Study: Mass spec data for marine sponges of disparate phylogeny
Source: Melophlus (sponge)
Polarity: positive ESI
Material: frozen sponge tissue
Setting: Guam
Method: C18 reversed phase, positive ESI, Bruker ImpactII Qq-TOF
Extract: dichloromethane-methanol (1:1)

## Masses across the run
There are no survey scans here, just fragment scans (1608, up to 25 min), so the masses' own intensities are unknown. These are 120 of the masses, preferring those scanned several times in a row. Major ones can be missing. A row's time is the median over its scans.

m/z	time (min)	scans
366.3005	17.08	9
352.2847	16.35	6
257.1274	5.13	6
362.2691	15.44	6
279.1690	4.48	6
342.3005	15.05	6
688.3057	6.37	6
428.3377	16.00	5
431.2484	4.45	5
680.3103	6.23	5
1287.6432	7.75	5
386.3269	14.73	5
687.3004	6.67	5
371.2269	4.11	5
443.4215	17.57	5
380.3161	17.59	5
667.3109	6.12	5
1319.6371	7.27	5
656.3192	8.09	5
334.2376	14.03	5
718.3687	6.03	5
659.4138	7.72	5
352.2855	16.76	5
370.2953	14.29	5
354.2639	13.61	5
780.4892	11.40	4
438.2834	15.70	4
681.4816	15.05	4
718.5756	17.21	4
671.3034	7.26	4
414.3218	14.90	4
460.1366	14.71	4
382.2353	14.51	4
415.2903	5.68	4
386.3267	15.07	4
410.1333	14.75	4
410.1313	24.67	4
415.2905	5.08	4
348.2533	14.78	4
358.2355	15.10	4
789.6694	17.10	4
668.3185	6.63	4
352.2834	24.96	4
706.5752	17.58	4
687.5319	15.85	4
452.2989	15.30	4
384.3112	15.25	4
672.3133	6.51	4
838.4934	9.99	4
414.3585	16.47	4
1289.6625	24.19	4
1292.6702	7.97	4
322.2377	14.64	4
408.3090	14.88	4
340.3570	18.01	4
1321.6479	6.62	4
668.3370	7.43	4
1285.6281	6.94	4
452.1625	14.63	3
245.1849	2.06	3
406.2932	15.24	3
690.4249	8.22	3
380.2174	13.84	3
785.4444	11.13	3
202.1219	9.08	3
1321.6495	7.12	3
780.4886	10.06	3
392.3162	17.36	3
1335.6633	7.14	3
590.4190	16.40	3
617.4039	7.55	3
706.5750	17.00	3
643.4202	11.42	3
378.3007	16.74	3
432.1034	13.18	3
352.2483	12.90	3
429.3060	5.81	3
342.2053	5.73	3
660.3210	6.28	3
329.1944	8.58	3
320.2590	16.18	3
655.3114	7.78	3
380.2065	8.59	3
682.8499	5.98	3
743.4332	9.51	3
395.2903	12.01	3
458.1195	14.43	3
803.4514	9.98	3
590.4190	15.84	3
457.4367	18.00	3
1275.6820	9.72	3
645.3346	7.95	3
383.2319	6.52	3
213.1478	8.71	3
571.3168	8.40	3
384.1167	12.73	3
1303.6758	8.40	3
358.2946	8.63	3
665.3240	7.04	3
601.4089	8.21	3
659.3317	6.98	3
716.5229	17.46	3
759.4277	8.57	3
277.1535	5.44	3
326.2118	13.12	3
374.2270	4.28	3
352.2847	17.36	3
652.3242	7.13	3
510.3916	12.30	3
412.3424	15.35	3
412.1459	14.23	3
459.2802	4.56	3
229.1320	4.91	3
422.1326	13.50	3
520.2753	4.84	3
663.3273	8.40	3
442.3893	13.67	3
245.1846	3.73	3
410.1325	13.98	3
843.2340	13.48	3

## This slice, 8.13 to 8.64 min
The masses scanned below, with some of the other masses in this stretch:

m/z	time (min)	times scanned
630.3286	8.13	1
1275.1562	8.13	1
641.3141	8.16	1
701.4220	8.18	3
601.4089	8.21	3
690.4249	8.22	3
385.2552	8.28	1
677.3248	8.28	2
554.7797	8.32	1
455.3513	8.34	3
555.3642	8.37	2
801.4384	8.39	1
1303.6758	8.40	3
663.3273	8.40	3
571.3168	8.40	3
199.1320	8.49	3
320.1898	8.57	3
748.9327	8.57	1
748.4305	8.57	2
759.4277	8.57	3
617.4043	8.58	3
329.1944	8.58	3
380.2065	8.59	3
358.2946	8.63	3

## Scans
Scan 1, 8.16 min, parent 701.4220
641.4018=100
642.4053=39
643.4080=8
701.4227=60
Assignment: Likely formula C38H62O10 ([M+Na]+, ion C38H62NaO10+). Estimated probability 0.84.

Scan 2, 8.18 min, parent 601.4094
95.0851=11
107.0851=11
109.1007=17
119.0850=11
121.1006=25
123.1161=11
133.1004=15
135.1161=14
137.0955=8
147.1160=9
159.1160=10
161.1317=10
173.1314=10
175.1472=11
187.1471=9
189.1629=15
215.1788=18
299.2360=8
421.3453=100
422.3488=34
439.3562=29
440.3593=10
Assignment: Ion formula C36H57O7+; adduct and structure open. Estimated probability 0.99.
Assigned peaks: 95.0851: C7H11+; 107.0851: C8H11+; 109.1007: C8H13+; 119.0850: C9H11+; 121.1006: C9H13+; 123.1161: C9H15+; 133.1004: C10H13+; 135.1161: C10H15+; 137.0955: C9H13O+; 147.1160: C11H15+; 159.1160: C12H15+; 161.1317: C12H17+; 173.1314: C13H17+; 175.1472: C13H19+; 187.1471: C14H19+; 189.1629: C14H21+; 215.1788: C16H23+; 299.2360: C21H31O+; 421.3453: C30H45O+; 439.3562: C30H47O2+

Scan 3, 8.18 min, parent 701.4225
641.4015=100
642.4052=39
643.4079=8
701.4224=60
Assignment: Likely formula C38H62O10 ([M+Na]+, ion C38H62NaO10+). Estimated probability 0.84.
Assigned peaks: 641.4015: C36H58NaO8+ (C2H4O2 lost); 701.4224: C38H62NaO10+ (precursor)

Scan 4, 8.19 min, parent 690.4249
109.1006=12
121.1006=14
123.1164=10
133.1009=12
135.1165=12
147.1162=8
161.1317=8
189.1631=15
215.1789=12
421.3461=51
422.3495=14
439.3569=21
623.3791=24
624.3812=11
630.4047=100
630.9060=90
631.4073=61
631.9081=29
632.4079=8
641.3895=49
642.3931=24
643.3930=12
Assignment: Neutral losses: C2H4O2 to 630.4047. Fragments with one fitting formula: 161.1317 C12H17+, 147.1162 C11H15+, 135.1165 C10H15+, 133.1009 C10H13+, 123.1164 C9H15+, 121.1006 C9H13+, 109.1006 C8H13+. No confident formula. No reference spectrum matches.

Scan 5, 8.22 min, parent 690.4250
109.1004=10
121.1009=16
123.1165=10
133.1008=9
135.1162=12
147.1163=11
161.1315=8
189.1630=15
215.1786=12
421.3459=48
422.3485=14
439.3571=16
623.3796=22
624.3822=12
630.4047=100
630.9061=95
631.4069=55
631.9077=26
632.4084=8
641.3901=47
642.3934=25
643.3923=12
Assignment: Neutral losses: C2H4O2 to 630.4047. Fragments with one fitting formula: 161.1315 C12H17+, 147.1163 C11H15+, 135.1162 C10H15+, 133.1008 C10H13+, 123.1165 C9H15+, 121.1009 C9H13+, 109.1004 C8H13+. No confident formula. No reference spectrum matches.

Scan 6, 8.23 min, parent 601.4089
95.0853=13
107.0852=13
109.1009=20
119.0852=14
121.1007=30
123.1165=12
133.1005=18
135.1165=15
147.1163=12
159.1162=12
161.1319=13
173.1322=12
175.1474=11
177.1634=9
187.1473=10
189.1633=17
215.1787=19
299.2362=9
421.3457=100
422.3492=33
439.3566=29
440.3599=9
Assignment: Ion formula C36H57O7+; adduct and structure open. Estimated probability 0.99.
Assigned peaks: 95.0853: C7H11+; 107.0852: C8H11+; 109.1009: C8H13+; 119.0852: C9H11+; 121.1007: C9H13+; 123.1165: C9H15+; 133.1005: C10H13+; 135.1165: C10H15+; 147.1163: C11H15+; 159.1162: C12H15+; 161.1319: C12H17+; 173.1322: C13H17+; 175.1474: C13H19+; 177.1634: C13H21+; 187.1473: C14H19+; 189.1633: C14H21+; 215.1787: C16H23+; 299.2362: C21H31O+; 421.3457: C30H45O+; 439.3566: C30H47O2+

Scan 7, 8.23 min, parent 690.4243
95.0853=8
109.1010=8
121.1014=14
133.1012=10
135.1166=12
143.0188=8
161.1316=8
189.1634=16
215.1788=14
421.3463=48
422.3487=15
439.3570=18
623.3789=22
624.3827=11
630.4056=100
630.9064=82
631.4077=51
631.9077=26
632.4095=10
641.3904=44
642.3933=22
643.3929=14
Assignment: Neutral losses: C2H4O2 to 630.4056. Fragments with one fitting formula: 161.1316 C12H17+, 135.1166 C10H15+, 133.1012 C10H13+, 121.1014 C9H13+, 109.1010 C8H13+, 95.0853 C7H11+. No confident formula. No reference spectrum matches.

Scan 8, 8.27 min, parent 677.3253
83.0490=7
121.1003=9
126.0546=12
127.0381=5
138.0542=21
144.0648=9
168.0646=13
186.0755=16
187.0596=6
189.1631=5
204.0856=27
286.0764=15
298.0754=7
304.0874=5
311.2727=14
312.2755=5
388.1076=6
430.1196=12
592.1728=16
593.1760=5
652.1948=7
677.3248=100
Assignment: Tentative composition C34H49N2O12+. Estimated probability 0.51.
Assigned peaks: 83.0490: C5H7O+; 121.1003: C9H13+; 126.0546: C6H8NO2+; 127.0381: C6H7O3+; 138.0542: C7H8NO2+; 144.0648: C6H10NO3+; 168.0646: C8H10NO3+; 186.0755: C8H12NO4+; 187.0596: C8H11O5+; 189.1631: C14H21+; 204.0856: C8H14NO5+; 286.0764: C8H16NO10+; 298.0754: C9H16NO10+; 304.0874: C8H18NO11+; 311.2727: C23H35+; 388.1076: C15H20N2O10+•; 430.1196: C17H22N2O11+•; 677.3248: C34H49N2O12+ (precursor)

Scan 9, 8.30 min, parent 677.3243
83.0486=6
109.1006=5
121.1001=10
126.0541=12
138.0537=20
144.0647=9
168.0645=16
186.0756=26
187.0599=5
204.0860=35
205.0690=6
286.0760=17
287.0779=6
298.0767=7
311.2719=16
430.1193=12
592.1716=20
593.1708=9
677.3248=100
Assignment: Tentative composition C34H49N2O12+. Estimated probability 0.51.
Assigned peaks: 83.0486: C5H7O+; 109.1006: C8H13+; 121.1001: C9H13+; 126.0541: C6H8NO2+; 138.0537: C7H8NO2+; 144.0647: C6H10NO3+; 168.0645: C8H10NO3+; 186.0756: C8H12NO4+; 187.0599: C8H11O5+; 204.0860: C8H14NO5+; 205.0690: C8H13O6+; 286.0760: C8H16NO10+; 298.0767: C9H16NO10+; 311.2719: C23H35+; 430.1193: C17H22N2O11+•; 677.3248: C34H49N2O12+ (precursor)

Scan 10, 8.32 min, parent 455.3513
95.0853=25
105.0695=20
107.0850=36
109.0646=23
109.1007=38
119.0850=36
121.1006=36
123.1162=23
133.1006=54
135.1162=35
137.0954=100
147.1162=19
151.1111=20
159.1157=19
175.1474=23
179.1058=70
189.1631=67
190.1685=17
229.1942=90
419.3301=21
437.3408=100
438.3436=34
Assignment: Ion formula C30H47O3+; adduct and structure open. Estimated probability 1.00. Class: Prenol lipids.
Assigned peaks: 95.0853: C7H11+; 105.0695: C8H9+; 107.0850: C8H11+; 109.0646: C7H9O+; 109.1007: C8H13+; 119.0850: C9H11+; 121.1006: C9H13+; 123.1162: C9H15+; 133.1006: C10H13+; 135.1162: C10H15+; 137.0954: C9H13O+; 147.1162: C11H15+; 151.1111: C10H15O+; 159.1157: C12H15+; 175.1474: C13H19+; 179.1058: C11H15O2+; 189.1631: C14H21+; 229.1942: C17H25+; 419.3301: C30H43O+ (2 H2O lost); 437.3408: C30H45O2+ (H2O lost)

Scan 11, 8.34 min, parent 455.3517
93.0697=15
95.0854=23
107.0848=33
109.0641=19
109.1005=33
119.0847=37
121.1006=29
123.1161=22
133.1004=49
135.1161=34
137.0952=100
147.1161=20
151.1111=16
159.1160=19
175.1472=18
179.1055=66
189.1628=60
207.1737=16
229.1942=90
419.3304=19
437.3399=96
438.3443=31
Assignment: Ion formula C30H47O3+; adduct and structure open. Estimated probability 1.00. Class: Prenol lipids.
Assigned peaks: 93.0697: C7H9+; 95.0854: C7H11+; 107.0848: C8H11+; 109.0641: C7H9O+; 109.1005: C8H13+; 119.0847: C9H11+; 121.1006: C9H13+; 123.1161: C9H15+; 133.1004: C10H13+; 135.1161: C10H15+; 137.0952: C9H13O+; 147.1161: C11H15+; 151.1111: C10H15O+; 159.1160: C12H15+; 175.1472: C13H19+; 179.1055: C11H15O2+; 189.1628: C14H21+; 207.1737: C14H23O+; 229.1942: C17H25+; 419.3304: C30H43O+ (2 H2O lost); 437.3399: C30H45O2+ (H2O lost)

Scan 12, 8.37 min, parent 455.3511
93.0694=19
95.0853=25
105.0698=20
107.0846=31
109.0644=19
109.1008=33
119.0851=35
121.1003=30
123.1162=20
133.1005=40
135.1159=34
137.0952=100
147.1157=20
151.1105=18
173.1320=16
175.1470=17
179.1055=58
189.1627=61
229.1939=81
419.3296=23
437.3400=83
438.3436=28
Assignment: Ion formula C30H47O3+; adduct and structure open. Estimated probability 1.00. Class: Prenol lipids.
Assigned peaks: 93.0694: C7H9+; 95.0853: C7H11+; 105.0698: C8H9+; 107.0846: C8H11+; 109.0644: C7H9O+; 109.1008: C8H13+; 119.0851: C9H11+; 121.1003: C9H13+; 123.1162: C9H15+; 133.1005: C10H13+; 135.1159: C10H15+; 137.0952: C9H13O+; 147.1157: C11H15+; 151.1105: C10H15O+; 173.1320: C13H17+; 175.1470: C13H19+; 179.1055: C11H15O2+; 189.1627: C14H21+; 229.1939: C17H25+; 419.3296: C30H43O+ (2 H2O lost); 437.3400: C30H45O2+ (H2O lost)

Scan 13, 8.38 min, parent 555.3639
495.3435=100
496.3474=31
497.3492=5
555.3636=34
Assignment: Likely formula C32H52O6 ([M+Na]+, ion C32H52NaO6+). Estimated probability 0.99.
Assigned peaks: 495.3435: C30H48NaO4+ (C2H4O2 lost); 555.3636: C32H52NaO6+ (precursor)

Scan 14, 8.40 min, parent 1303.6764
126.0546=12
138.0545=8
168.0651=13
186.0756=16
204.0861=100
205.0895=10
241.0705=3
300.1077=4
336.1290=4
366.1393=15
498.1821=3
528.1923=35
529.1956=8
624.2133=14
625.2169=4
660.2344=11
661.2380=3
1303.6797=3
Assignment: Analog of Sarasinoside G (CC(=O)NC1C(OC2COC(OC3CCC4(C)C5=CCC6(C)C(C(C)CC(=O)C=C(C)C)CCC6(C)C5CCC4C3(C)C)C(OC3OC(COC4OCC(O)C(O)C4OC4OC(CO)C(O)C(O)C4O)C(O)C(O)C3NC(C)=O)C2O)OC(CO)C(O)C1O); mass difference +30.0106, +CH2O. 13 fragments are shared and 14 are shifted. That gives C63H102N2O26 ([M+H]+).
Assigned peaks: 126.0546: C6H8NO2+; 138.0545: C7H8NO2+; 168.0651: C8H10NO3+; 186.0756: C8H12NO4+; 204.0861: C8H14NO5+; 241.0705: C11H13O6+; 300.1077: C13H18NO7+; 336.1290: C13H22NO9+; 366.1393: C14H24NO10+; 1303.6797: C63H103N2O26+ (precursor)

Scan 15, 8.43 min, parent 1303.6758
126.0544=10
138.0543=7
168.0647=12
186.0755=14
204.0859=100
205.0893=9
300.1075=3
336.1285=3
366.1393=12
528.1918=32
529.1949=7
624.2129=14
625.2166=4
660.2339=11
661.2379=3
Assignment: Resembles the [M+H]+ spectrum of Sarasinoside G (CC(=O)NC1C(OC2COC(OC3CCC4(C)C5=CCC6(C)C(C(C)CC(=O)C=C(C)C)CCC6(C)C5CCC4C3(C)C)C(OC3OC(COC4OCC(O)C(O)C4OC4OC(CO)C(O)C(O)C4O)C(O)C(O)C3NC(C)=O)C2O)OC(CO)C(O)C1O, m/z 1273.6688); the precursor differs by +CH2O. (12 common, 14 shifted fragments) That gives C63H102N2O26 ([M+H]+).
Assigned peaks: 126.0544: C6H8NO2+; 138.0543: C7H8NO2+; 168.0647: C8H10NO3+; 186.0755: C8H12NO4+; 204.0859: C8H14NO5+; 300.1075: C13H18NO7+; 336.1285: C13H22NO9+; 366.1393: C14H24NO10+

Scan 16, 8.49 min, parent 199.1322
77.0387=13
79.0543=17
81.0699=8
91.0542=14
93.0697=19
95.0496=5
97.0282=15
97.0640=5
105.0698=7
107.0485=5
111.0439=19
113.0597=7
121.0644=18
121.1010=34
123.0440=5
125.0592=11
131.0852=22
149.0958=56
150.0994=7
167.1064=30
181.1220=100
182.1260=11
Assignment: Ion formula C11H19O3+; adduct and structure open. Estimated probability 1.00.
Assigned peaks: 77.0387: C6H5+; 79.0543: C6H7+; 81.0699: C6H9+; 91.0542: C7H7+; 93.0697: C7H9+; 95.0496: C6H7O+; 97.0282: C5H5O2+; 97.0640: C6H9O+; 105.0698: C8H9+; 107.0485: C7H7O+; 111.0439: C6H7O2+ (C5H12O lost); 113.0597: C6H9O2+ (C5H10O lost); 121.0644: C8H9O+; 121.1010: C9H13+ (C2H6O3 lost); 125.0592: C7H9O2+ (C4H10O lost); 131.0852: C10H11+; 149.0958: C10H13O+; 167.1064: C10H15O2+ (CH4O lost); 181.1220: C11H17O2+ (H2O lost)

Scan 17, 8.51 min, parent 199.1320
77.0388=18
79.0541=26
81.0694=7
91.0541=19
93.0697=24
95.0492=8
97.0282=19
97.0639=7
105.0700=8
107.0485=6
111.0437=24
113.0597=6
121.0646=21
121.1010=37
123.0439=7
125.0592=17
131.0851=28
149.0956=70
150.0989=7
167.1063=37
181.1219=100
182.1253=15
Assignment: Ion formula C11H19O3+; adduct and structure open. Estimated probability 1.00.
Assigned peaks: 77.0388: C6H5+; 79.0541: C6H7+; 81.0694: C6H9+; 91.0541: C7H7+; 93.0697: C7H9+; 95.0492: C6H7O+; 97.0282: C5H5O2+; 97.0639: C6H9O+; 105.0700: C8H9+; 107.0485: C7H7O+; 111.0437: C6H7O2+ (C5H12O lost); 113.0597: C6H9O2+ (C5H10O lost); 121.0646: C8H9O+; 121.1010: C9H13+ (C2H6O3 lost); 125.0592: C7H9O2+ (C4H10O lost); 131.0851: C10H11+; 149.0956: C10H13O+; 167.1063: C10H15O2+ (CH4O lost); 181.1219: C11H17O2+ (H2O lost)

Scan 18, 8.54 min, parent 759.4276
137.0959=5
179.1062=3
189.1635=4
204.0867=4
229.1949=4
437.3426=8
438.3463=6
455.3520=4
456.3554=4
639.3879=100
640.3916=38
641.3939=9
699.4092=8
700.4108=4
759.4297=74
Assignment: Likely formula C40H64O12 ([M+Na]+, ion C40H64NaO12+). Estimated probability 0.77.
Assigned peaks: 137.0959: C9H13O+; 229.1949: C17H25+; 455.3520: C30H47O3+; 759.4297: C40H64NaO12+ (precursor)

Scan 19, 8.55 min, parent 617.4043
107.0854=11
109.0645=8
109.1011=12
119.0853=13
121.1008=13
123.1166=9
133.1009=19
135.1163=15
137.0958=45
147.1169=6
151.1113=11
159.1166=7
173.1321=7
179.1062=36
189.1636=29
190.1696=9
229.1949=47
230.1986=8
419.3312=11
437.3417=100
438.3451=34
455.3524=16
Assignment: Tentative composition C36H57O8+. Estimated probability 0.81.
Assigned peaks: 107.0854: C8H11+; 109.0645: C7H9O+; 109.1011: C8H13+; 119.0853: C9H11+; 121.1008: C9H13+; 123.1166: C9H15+; 133.1009: C10H13+; 135.1163: C10H15+; 137.0958: C9H13O+; 147.1169: C11H15+; 151.1113: C10H15O+; 159.1166: C12H15+; 173.1321: C13H17+; 179.1062: C11H15O2+; 189.1636: C14H21+; 229.1949: C17H25+; 419.3312: C30H43O+; 437.3417: C30H45O2+; 455.3524: C30H47O3+

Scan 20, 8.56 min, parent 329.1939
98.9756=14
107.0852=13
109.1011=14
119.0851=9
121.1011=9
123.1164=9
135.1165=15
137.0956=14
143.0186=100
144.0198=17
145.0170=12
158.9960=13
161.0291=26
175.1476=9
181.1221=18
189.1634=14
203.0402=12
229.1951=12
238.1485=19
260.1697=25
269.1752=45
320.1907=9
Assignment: Fragments with one fitting formula: 135.1165 C10H15+, 123.1164 C9H15+, 121.1011 C9H13+, 119.0851 C9H11+, 109.1011 C8H13+, 107.0852 C8H11+. No confident formula. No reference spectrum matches.

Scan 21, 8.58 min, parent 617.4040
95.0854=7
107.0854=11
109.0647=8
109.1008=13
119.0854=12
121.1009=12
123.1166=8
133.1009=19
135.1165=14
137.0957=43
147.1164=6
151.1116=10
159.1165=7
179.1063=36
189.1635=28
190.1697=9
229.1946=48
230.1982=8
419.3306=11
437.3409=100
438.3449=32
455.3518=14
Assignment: Tentative composition C36H57O8+. Estimated probability 0.81.
Assigned peaks: 95.0854: C7H11+; 107.0854: C8H11+; 109.0647: C7H9O+; 109.1008: C8H13+; 119.0854: C9H11+; 121.1009: C9H13+; 123.1166: C9H15+; 133.1009: C10H13+; 135.1165: C10H15+; 137.0957: C9H13O+; 147.1164: C11H15+; 151.1116: C10H15O+; 159.1165: C12H15+; 179.1063: C11H15O2+; 189.1635: C14H21+; 229.1946: C17H25+; 419.3306: C30H43O+; 437.3409: C30H45O2+; 455.3518: C30H47O3+

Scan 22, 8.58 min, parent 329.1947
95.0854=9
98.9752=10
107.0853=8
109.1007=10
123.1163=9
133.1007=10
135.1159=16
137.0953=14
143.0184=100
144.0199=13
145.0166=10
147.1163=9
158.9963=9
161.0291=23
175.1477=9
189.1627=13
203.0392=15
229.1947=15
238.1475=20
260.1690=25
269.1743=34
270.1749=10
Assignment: Tentative composition C17H29O6+. The call may need more than this one scan. Much of the strong signal is not assigned to this ion.

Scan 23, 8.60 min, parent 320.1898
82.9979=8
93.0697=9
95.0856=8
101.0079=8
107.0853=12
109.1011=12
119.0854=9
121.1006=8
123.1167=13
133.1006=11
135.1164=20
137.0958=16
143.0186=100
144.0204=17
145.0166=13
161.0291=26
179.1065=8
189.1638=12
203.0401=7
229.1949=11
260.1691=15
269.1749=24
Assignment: Neutral losses: C2H4O2 to 260.1691. Fragments with one fitting formula: 135.1164 C10H15+, 133.1006 C10H13+, 123.1167 C9H15+, 121.1006 C9H13+, 119.0854 C9H11+, 109.1011 C8H13+, 107.0853 C8H11+, 95.0856 C7H11+, 93.0697 C7H9+. No confident formula. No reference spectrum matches.

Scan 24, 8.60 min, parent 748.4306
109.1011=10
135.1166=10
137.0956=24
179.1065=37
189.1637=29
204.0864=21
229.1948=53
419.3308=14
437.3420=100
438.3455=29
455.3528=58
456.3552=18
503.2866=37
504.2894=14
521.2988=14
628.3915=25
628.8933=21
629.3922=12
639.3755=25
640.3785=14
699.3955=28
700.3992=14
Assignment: Fragments with one fitting formula: 135.1166 C10H15+, 109.1011 C8H13+. No confident formula. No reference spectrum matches.

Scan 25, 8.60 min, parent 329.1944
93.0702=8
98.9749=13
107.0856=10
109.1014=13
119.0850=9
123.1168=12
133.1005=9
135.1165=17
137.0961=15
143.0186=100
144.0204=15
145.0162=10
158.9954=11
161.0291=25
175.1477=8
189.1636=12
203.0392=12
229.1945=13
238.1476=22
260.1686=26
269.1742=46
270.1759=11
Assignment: Tentative composition C17H29O6+. The call may need more than this one scan. Much of the strong signal is not assigned to this ion.

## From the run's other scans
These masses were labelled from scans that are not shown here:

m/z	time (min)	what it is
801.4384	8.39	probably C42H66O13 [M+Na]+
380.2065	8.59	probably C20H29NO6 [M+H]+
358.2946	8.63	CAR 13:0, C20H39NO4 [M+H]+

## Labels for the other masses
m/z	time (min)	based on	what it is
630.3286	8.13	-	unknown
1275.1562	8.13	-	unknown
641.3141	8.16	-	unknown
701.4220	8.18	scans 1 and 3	probably C38H62O10 [M+Na]+
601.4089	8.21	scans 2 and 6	C36H57O7+
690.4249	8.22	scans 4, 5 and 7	unknown
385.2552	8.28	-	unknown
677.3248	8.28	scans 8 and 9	tentatively C34H49N2O12+
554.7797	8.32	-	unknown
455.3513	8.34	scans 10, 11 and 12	C30H47O3+
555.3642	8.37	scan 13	probably C32H52O6 [M+Na]+
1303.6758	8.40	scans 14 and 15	probably C63H102N2O26 [M+H]+
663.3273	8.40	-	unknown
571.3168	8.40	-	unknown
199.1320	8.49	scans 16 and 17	C11H19O3+
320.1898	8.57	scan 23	unknown
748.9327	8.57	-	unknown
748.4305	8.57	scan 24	unknown
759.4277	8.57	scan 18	probably C40H64O12 [M+Na]+
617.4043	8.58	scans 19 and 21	tentatively C36H57O8+
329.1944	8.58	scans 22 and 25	tentatively C17H29O6+ (the spectrum may be mixed)